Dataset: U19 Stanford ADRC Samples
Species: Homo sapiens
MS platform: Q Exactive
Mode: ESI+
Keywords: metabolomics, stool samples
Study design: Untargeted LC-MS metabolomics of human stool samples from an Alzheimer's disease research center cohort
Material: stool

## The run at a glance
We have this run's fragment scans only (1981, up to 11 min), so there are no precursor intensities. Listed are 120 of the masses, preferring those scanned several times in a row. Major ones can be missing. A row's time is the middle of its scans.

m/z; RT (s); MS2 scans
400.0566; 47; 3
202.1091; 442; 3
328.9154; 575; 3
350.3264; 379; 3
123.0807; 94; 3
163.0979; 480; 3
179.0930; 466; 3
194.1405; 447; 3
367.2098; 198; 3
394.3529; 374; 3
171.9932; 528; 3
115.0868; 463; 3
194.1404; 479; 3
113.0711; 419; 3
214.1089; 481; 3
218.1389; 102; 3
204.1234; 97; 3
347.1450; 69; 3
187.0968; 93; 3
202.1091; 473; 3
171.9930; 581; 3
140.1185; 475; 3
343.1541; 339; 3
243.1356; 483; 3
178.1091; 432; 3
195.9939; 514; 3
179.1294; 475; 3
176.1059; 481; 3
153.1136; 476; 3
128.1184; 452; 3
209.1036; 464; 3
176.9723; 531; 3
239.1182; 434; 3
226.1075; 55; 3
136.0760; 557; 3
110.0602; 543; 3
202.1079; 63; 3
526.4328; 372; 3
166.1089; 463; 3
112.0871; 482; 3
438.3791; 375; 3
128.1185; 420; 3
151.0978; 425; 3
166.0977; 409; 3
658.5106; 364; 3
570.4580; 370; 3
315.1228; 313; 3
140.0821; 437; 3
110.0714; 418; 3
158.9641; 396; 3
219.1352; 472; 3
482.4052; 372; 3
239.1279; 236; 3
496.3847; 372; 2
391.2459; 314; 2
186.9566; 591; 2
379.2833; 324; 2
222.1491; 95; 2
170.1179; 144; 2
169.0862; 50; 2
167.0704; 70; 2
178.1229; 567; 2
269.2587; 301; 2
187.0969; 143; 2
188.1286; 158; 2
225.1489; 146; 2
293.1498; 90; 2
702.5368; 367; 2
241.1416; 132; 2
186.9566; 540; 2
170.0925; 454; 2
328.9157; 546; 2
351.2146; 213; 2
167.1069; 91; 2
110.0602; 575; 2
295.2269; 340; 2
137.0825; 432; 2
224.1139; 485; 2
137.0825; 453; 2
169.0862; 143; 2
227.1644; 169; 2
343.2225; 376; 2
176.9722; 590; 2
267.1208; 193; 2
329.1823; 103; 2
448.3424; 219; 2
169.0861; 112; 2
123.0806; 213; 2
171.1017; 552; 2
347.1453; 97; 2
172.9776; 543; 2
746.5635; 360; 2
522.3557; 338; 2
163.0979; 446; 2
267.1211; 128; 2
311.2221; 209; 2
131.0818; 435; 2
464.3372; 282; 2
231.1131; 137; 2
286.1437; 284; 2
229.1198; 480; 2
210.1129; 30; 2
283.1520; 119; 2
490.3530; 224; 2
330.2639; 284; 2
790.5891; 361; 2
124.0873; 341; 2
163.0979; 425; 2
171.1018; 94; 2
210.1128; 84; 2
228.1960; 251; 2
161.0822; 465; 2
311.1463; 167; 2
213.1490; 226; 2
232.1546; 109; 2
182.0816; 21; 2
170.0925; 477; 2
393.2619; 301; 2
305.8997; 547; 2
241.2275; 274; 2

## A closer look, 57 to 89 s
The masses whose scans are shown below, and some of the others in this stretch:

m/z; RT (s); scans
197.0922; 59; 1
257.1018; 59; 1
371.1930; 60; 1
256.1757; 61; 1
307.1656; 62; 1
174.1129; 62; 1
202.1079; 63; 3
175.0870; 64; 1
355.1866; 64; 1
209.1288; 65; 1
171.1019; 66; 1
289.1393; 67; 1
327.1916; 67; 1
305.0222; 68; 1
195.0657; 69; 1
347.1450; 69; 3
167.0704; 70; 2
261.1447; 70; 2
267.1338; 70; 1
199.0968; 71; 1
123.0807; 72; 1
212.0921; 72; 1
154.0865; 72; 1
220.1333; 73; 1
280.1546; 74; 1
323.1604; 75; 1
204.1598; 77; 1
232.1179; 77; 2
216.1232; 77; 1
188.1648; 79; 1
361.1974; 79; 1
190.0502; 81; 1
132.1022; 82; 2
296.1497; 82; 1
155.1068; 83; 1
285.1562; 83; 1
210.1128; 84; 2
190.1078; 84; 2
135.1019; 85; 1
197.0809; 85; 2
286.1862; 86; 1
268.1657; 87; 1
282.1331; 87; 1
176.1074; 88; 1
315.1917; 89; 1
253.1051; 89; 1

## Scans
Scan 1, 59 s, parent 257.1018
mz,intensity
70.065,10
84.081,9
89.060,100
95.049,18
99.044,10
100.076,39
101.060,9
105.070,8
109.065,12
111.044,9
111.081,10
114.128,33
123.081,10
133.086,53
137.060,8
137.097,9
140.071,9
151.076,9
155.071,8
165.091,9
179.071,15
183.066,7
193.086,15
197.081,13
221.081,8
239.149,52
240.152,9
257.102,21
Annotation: Losses from the precursor: C2H4O2 to 197.081, CH2O2 + H2O to 193.086, C6H10O5 to 95.049. Small ions: 155.071 C8H11O3+, 140.071 C7H10NO2+, 137.097 C9H13O+, 133.086 C6H13O3+, 123.081 C8H11O+, 111.081 C7H11O+, 111.044 C6H7O2+, 109.065 C7H9O+, 105.070 C8H9+, 101.060 C5H9O2+, 100.076 C5H10NO+, 95.049 C6H7O+, 89.060 C4H9O2+, 84.081 C5H10N+, 70.065 C4H8N+.

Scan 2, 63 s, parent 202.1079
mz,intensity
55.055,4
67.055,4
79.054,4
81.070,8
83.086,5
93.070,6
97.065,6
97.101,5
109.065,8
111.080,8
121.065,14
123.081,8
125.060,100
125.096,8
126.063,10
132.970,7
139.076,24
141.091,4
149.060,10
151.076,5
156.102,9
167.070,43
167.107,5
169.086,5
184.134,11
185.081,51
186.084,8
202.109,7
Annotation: The ion is C9H16NO4+.
Annotated peaks: 55.055 C4H7+; 67.055 C5H7+; 79.054 C6H7+; 81.070 C6H9+; 83.086 C6H11+; 93.070 C7H9+; 97.065 C6H9O+; 97.101 C7H13+; 109.065 C7H9O+ (C2H7NO3 lost); 111.080 C7H11O+ (C2H5NO3 lost); 121.065 C8H9O+; 123.081 C8H11O+ (CH5NO3 lost); 125.060 C7H9O2+ (C2H7NO2 lost); 125.096 C8H13O+ (CH3NO3 lost); 139.076 C8H11O2+ (CH5NO2 lost); 141.091 C8H13O2+ (CH3NO2 lost); 149.060 C9H9O2+ (2 H2O + NH3 lost); 156.102 C8H14NO2+ (CH2O2 lost); 167.070 C9H11O3+ (H2O + NH3 lost); 185.081 C9H13O4+ (NH3 lost); 202.109 C9H16NO4+ precursor

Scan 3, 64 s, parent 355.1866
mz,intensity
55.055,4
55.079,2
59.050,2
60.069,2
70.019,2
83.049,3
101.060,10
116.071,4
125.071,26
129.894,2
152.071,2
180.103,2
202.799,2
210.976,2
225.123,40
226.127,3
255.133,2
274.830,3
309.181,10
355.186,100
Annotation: Tentative composition C17H27N2O6+.
Structure candidates for C17H26N2O6 [M+H]+, most likely first: CC(C)(CO)C(O)C(=O)NCCC(=O)NCCc1ccc(O)c(O)c1: 7%; CC(C)CC1C(=O)N2CCCC2C2(O)OC(C(=O)O)(C(C)C)C(=O)N12: 3%; not listed: 90%
Annotated peaks: 55.055 C4H7+; 59.050 C3H7O+; 83.049 C5H7O+; 101.060 C5H9O2+; 116.071 C5H10NO2+; 125.071 C6H9N2O+; 152.071 C8H10NO2+; 180.103 C10H14NO2+; 225.123 C11H17N2O3+; 255.133 C12H19N2O4+; 309.181 C16H25N2O4+ (CH2O2 lost); 355.186 C17H27N2O6+ precursor

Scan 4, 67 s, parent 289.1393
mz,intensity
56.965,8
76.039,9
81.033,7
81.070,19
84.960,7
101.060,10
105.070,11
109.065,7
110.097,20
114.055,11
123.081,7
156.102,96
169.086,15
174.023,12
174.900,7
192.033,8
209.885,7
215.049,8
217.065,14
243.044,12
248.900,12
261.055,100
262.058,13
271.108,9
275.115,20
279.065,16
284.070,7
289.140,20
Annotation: Small ions: 123.081 C8H11O+, 114.055 C5H8NO2+, 110.097 C7H12N+, 109.065 C7H9O+, 105.070 C8H9+, 101.060 C5H9O2+, 81.070 C6H9+, 76.039 C2H6NO2+.

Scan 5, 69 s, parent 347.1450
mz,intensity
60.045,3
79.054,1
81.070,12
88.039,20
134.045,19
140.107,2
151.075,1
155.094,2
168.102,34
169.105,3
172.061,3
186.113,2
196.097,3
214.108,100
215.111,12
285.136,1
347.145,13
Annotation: Tentatively Cyclohexane-1,2-diaminetetraacetic acid, O=C(O)CN(CC(=O)O)C1CCCCC1N(CC(=O)O)CC(=O)O (C14H22N2O8, [M+H]+).
Structure candidates for C14H22N2O8 [M+H]+, most likely first: Cyclohexane-1,2-diaminetetraacetic acid, O=C(O)CN(CC(=O)O)C1CCCCC1N(CC(=O)O)CC(=O)O: 56%; not listed: 44%
Annotated peaks: 81.070 C6H9+; 88.039 C3H6NO2+; 134.045 C4H8NO4+; 168.102 C9H14NO2+; 214.108 C10H16NO4+; 347.145 C14H23N2O8+ precursor

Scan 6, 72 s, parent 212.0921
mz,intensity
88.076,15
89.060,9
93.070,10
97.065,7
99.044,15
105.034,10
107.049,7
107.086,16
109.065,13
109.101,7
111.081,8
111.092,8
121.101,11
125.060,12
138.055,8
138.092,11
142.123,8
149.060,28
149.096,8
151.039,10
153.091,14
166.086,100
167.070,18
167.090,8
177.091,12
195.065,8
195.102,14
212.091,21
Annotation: C10H14NO4+; most likely C10H13NO4 as [M+H]+. No structure assigned.
Structure candidates for C10H13NO4 [M+H]+, most likely first: methyldopa, CC(N)(Cc1ccc(O)c(O)c1)C(=O)O: 7%; 2-amino-3-(2,4-dihydroxy-6-methylphenyl)propanoic acid, Cc1cc(O)cc(O)c1CC(N)C(=O)O: 4%; not listed: 89%
Annotated peaks: 88.076 C4H10NO+; 89.060 C4H9O2+; 93.070 C7H9+; 97.065 C6H9O+; 99.044 C5H7O2+; 105.034 C7H5O+; 107.049 C7H7O+; 107.086 C8H11+; 109.065 C7H9O+; 109.101 C8H13+; 111.081 C7H11O+; 121.101 C9H13+ (CHNO4 lost); 125.060 C7H9O2+ (C3H5NO2 lost); 138.055 C7H8NO2+ (C3H6O2 lost); 138.092 C8H12NO+ (C2H2O3 lost); 149.060 C9H9O2+ (CH5NO2 lost); 151.039 C8H7O3+ (C2H7NO lost); 153.091 C9H13O2+ (CHNO2 lost); 166.086 C9H12NO2+ (CH2O2 lost); 167.070 C9H11O3+ (CH3NO lost); 195.065 C10H11O4+ (NH3 lost); 212.091 C10H14NO4+ precursor

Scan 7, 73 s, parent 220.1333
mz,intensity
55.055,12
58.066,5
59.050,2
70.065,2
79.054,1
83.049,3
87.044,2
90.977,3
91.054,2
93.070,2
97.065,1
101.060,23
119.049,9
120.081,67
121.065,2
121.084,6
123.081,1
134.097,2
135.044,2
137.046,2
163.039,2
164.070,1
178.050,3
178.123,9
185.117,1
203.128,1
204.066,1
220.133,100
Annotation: The ion is C13H18NO2+.
Annotated peaks: 55.055 C4H7+; 58.066 C3H8N+; 83.049 C5H7O+; 101.060 C5H9O2+; 119.049 C8H7O+; 120.081 C8H10N+; 178.123 C11H16NO+ (C2H2O lost); 220.133 C13H18NO2+ precursor

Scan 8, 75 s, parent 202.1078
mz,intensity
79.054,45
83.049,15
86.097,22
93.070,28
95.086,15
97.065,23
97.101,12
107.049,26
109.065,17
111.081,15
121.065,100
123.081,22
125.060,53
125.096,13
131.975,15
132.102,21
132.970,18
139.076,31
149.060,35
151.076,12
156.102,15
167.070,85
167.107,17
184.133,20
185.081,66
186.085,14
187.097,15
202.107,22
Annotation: The ion is C9H16NO4+.
Annotated peaks: 79.054 C6H7+; 83.049 C5H7O+; 93.070 C7H9+; 95.086 C7H11+; 97.065 C6H9O+; 97.101 C7H13+; 107.049 C7H7O+; 109.065 C7H9O+ (C2H7NO3 lost); 111.081 C7H11O+ (C2H5NO3 lost); 121.065 C8H9O+; 123.081 C8H11O+ (CH5NO3 lost); 125.060 C7H9O2+ (C2H7NO2 lost); 125.096 C8H13O+ (CH3NO3 lost); 139.076 C8H11O2+ (CH5NO2 lost); 149.060 C9H9O2+ (2 H2O + NH3 lost); 156.102 C8H14NO2+ (CH2O2 lost); 167.070 C9H11O3+ (H2O + NH3 lost); 185.081 C9H13O4+ (NH3 lost); 202.107 C9H16NO4+ precursor

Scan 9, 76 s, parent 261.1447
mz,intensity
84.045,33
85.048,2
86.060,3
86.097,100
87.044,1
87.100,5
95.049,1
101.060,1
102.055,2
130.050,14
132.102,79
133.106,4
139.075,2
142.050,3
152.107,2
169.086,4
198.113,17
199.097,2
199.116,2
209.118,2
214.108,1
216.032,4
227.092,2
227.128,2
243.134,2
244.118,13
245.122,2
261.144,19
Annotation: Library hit: gamma-Glutamylleucine; C11H20N2O5; [M+H]+; CC(C)CC(NC(=O)CCC(N)C(=O)O)C(=O)O. A positional isomer or stereoisomer could give the same spectrum.
Annotated peaks: 84.045 C4H6NO+; 86.060 C4H8NO+; 86.097 C5H12N+; 102.055 C4H8NO2+; 130.050 C5H8NO3+; 132.102 C6H14NO2+; 142.050 C6H8NO3+; 152.107 C9H14NO+; 169.086 C9H13O3+ (C2H8N2O2 lost); 198.113 C10H16NO3+ (CH5NO2 lost); 243.134 C11H19N2O4+ (H2O lost); 244.118 C11H18NO5+ (NH3 lost); 261.144 C11H21N2O5+ precursor

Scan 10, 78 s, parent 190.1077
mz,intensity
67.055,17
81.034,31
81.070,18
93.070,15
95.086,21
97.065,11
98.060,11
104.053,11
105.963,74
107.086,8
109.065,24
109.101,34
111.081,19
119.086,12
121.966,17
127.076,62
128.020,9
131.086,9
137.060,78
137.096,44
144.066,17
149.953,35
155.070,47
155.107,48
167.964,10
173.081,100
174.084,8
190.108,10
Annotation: C8H16NO4+; most likely C8H12O4 as [M+NH4]+. No structure assigned.
Annotated peaks: 67.055 C5H7+; 81.034 C5H5O+; 81.070 C6H9+; 93.070 C7H9+; 95.086 C7H11+ (CH5NO4 lost); 97.065 C6H9O+ (C2H7NO3 lost); 109.065 C7H9O+; 111.081 C7H11O+ (CH5NO3 lost); 127.076 C7H11O2+ (CH5NO2 lost); 137.060 C8H9O2+ (2 H2O + NH3 lost); 155.070 C8H11O3+ (H2O + NH3 lost); 173.081 C8H13O4+ (NH3 lost); 190.108 C8H16NO4+ precursor

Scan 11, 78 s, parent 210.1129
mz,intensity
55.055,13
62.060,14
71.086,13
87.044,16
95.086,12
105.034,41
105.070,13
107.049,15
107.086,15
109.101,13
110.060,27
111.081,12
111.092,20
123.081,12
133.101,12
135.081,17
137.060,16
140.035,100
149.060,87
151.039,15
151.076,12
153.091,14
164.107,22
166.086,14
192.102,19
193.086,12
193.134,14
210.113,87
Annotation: The ion is C11H16NO3+.
Annotated peaks: 55.055 C4H7+; 62.060 C2H8NO+; 71.086 C5H11+; 87.044 C4H7O2+; 95.086 C7H11+; 105.034 C7H5O+; 105.070 C8H9+; 107.049 C7H7O+; 107.086 C8H11+; 109.101 C8H13+; 110.060 C6H8NO+; 111.081 C7H11O+ (C4H5NO2 lost); 123.081 C8H11O+ (C3H5NO2 lost); 133.101 C10H13+ (CH3NO3 lost); 135.081 C9H11O+ (C2H5NO2 lost); 137.060 C8H9O2+ (C3H7NO lost); 140.035 C6H6NO3+ (C5H10 lost); 149.060 C9H9O2+ (C2H7NO lost); 151.039 C8H7O3+ (C3H9N lost); 151.076 C9H11O2+ (C2H5NO lost); 153.091 C9H13O2+ (C2H3NO lost); 164.107 C10H14NO+ (CH2O2 lost); 166.086 C9H12NO2+ (C2H4O lost); 192.102 C11H14NO2+ (H2O lost); 193.086 C11H13O3+ (NH3 lost); 210.113 C11H16NO3+ precursor

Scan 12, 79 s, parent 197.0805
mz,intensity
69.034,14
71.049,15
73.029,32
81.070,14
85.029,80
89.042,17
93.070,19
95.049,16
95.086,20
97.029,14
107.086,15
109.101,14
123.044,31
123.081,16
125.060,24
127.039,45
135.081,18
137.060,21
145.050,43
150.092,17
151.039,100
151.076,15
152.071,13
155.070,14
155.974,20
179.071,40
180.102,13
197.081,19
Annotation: Level 4: C10H13O4+.
Annotated peaks: 69.034 C4H5O+; 71.049 C4H7O+; 73.029 C3H5O2+; 81.070 C6H9+; 85.029 C4H5O2+; 93.070 C7H9+; 95.049 C6H7O+; 95.086 C7H11+; 97.029 C5H5O2+; 107.086 C8H11+ (C2H2O4 lost); 109.101 C8H13+ (C2O4 lost); 123.044 C7H7O2+ (C3H6O2 lost); 123.081 C8H11O+ (C2H2O3 lost); 125.060 C7H9O2+ (C3H4O2 lost); 127.039 C6H7O3+ (C4H6O lost); 135.081 C9H11O+ (CH2O3 lost); 137.060 C8H9O2+ (C2H4O2 lost); 145.050 C6H9O4+ (C4H4 lost); 151.039 C8H7O3+ (C2H6O lost); 151.076 C9H11O2+ (CH2O2 lost); 155.070 C8H11O3+ (C2H2O lost); 179.071 C10H11O3+ (H2O lost); 197.081 C10H13O4+ precursor

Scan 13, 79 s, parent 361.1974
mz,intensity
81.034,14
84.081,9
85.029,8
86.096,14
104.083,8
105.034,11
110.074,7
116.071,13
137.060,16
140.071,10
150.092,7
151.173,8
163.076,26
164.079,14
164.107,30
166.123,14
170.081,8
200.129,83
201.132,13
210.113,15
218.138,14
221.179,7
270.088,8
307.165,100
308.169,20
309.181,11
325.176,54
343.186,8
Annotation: C16H29N2O7+; most likely C16H28N2O7 as [M+H]+. No structure assigned.
Annotated peaks: 81.034 C5H5O+; 84.081 C5H10N+; 85.029 C4H5O2+; 86.096 C5H12N+; 105.034 C7H5O+; 116.071 C5H10NO2+; 137.060 C8H9O2+; 140.071 C7H10NO2+; 150.092 C9H12NO+; 163.076 C10H11O2+; 164.107 C10H14NO+; 166.123 C10H16NO+; 170.081 C8H12NO3+; 200.129 C10H18NO3+; 210.113 C11H16NO3+; 218.138 C10H20NO4+; 307.165 C16H23N2O4+ (3 H2O lost); 325.176 C16H25N2O5+ (2 H2O lost); 343.186 C16H27N2O6+ (H2O lost)

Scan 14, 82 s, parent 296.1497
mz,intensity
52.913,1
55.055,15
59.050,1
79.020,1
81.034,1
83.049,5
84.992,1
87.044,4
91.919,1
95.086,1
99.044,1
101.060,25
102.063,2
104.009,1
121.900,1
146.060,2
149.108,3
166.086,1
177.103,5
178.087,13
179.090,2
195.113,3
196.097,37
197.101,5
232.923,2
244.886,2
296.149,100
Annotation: Tentative composition C15H22NO5+.
Annotated peaks: 55.055 C4H7+; 83.049 C5H7O+; 87.044 C4H7O2+; 101.060 C5H9O2+; 146.060 C9H8NO+; 178.087 C10H12NO2+; 196.097 C10H14NO3+; 296.149 C15H22NO5+ precursor

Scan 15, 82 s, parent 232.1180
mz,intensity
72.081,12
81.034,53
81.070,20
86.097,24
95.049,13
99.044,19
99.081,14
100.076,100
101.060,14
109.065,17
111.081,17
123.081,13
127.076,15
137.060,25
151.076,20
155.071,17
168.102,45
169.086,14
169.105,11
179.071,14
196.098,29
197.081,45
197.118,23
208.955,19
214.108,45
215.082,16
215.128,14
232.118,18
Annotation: The ion is C10H18NO5+.
Annotated peaks: 72.081 C4H10N+; 81.034 C5H5O+; 81.070 C6H9+; 86.097 C5H12N+; 95.049 C6H7O+; 99.044 C5H7O2+; 99.081 C6H11O+; 100.076 C5H10NO+; 101.060 C5H9O2+; 109.065 C7H9O+; 111.081 C7H11O+; 123.081 C8H11O+; 127.076 C7H11O2+; 137.060 C8H9O2+; 151.076 C9H11O2+; 155.071 C8H11O3+ (C2H7NO2 lost); 168.102 C9H14NO2+ (CH2O2 + H2O lost); 169.086 C9H13O3+ (CH5NO2 lost); 179.071 C10H11O3+ (2 H2O + NH3 lost); 196.098 C10H14NO3+ (2 H2O lost); 197.081 C10H13O4+ (H2O + NH3 lost); 214.108 C10H16NO4+ (H2O lost); 232.118 C10H18NO5+ precursor

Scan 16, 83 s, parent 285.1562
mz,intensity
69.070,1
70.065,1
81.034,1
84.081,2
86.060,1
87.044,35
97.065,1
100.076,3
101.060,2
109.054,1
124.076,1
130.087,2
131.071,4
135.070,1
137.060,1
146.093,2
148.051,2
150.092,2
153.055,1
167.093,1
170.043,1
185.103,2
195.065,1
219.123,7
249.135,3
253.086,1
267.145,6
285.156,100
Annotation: Tentative composition C12H21N4O4+.
Annotated peaks: 81.034 C5H5O+; 84.081 C5H10N+; 87.044 C4H7O2+; 100.076 C5H10NO+; 101.060 C5H9O2+; 130.087 C6H12NO2+; 131.071 C6H11O3+; 146.093 C5H12N3O2+; 148.051 C7H6N3O+; 150.092 C9H12NO+; 185.103 C7H13N4O2+; 195.065 C10H11O4+ (C2H10N4 lost); 249.135 C12H17N4O2+ (2 H2O lost); 267.145 C12H19N4O3+ (H2O lost); 285.156 C12H21N4O4+ precursor

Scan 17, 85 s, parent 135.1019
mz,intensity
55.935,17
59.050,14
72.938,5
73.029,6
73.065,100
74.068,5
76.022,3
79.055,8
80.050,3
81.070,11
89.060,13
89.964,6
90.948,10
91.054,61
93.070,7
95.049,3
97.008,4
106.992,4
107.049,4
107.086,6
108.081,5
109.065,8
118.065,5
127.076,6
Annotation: C6H15O3+; most likely C6H14O3 as [M+H]+. No structure assigned. Likely class: Organooxygen compounds.
Structure candidates for C6H14O3 [M+H]+, most likely first: 2-(2-Ethoxyethoxy)ethanol, CCOCCOCCO: 62%; not listed: 38%
Annotated peaks: 59.050 C3H7O+ (C3H8O2 lost); 73.029 C3H5O2+; 73.065 C4H9O+ (C2H6O2 lost); 81.070 C6H9+ (3 H2O lost); 89.060 C4H9O2+ (C2H6O lost)

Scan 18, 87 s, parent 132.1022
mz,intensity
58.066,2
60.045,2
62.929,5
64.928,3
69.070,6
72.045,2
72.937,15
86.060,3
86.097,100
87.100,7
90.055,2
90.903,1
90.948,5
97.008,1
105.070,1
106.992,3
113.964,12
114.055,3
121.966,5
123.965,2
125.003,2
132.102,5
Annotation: C6H14NO2+; most likely C6H13NO2 as [M+H]+. No structure assigned.
Structure candidates for C6H13NO2 [M+H]+, most likely first: Leucine, CC(C)CC(N)C(=O)O: 14%; Isoleucine, CCC(C)C(N)C(=O)O: 12%; Norleucine, CCCCC(N)C(=O)O: 5%; not listed: 69%
Annotated peaks: 69.070 C5H9+ (CH5NO2 lost); 86.097 C5H12N+ (CH2O2 lost); 132.102 C6H14NO2+ precursor

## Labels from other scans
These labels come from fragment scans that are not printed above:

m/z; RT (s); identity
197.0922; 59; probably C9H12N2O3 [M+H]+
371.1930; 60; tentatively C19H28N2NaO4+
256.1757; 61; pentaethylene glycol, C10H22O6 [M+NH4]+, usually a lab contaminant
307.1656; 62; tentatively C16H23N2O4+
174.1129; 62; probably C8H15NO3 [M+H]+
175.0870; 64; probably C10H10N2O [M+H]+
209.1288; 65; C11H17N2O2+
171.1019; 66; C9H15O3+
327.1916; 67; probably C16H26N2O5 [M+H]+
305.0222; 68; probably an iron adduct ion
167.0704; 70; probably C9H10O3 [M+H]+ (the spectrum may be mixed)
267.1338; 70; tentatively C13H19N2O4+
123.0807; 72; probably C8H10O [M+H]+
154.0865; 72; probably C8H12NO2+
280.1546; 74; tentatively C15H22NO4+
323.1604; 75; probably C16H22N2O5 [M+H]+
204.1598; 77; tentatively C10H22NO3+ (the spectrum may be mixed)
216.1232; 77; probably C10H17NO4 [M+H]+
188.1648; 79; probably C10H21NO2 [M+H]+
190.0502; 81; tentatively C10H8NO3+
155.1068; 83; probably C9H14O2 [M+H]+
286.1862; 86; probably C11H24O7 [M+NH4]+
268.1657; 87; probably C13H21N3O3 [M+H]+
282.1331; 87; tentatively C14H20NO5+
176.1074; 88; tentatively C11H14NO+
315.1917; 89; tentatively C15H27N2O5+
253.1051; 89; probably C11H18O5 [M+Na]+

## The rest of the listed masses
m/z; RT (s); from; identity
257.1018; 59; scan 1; no label
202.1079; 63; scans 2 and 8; C9H16NO4+
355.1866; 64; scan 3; tentatively C17H27N2O6+
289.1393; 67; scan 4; no label
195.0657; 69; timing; probably [M+H-NH3]+ of the molecule that gives 212.0921 (C10H13NO4)
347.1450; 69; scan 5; tentatively Cyclohexane-1,2-diaminetetraacetic acid, C14H22N2O8 [M+H]+, usually a lab contaminant
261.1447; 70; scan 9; putatively gamma-Glutamylleucine or an isomer, C11H20N2O5 [M+H]+
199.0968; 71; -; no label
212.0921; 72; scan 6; probably C10H13NO4 [M+H]+
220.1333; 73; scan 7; C13H18NO2+
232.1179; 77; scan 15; C10H18NO5+
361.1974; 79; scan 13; probably C16H28N2O7 [M+H]+
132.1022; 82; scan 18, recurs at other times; probably C6H13NO2 [M+H]+ (perhaps background, or a peak's tail)
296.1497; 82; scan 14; tentatively C15H22NO5+
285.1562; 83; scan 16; tentatively C12H21N4O4+
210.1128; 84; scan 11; C11H16NO3+
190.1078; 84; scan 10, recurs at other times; probably C8H12O4 [M+NH4]+ (perhaps background, or a peak's tail)
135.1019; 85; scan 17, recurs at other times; probably C6H14O3 [M+H]+ (perhaps background, or a peak's tail)
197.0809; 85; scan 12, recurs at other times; C10H13O4+ (perhaps background, or a peak's tail)

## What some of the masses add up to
- At 72 s, 2 masses probably come from one molecule, C10H13NO4: 212.0921 [M+H]+ and 195.0657 [M+H-NH3]+.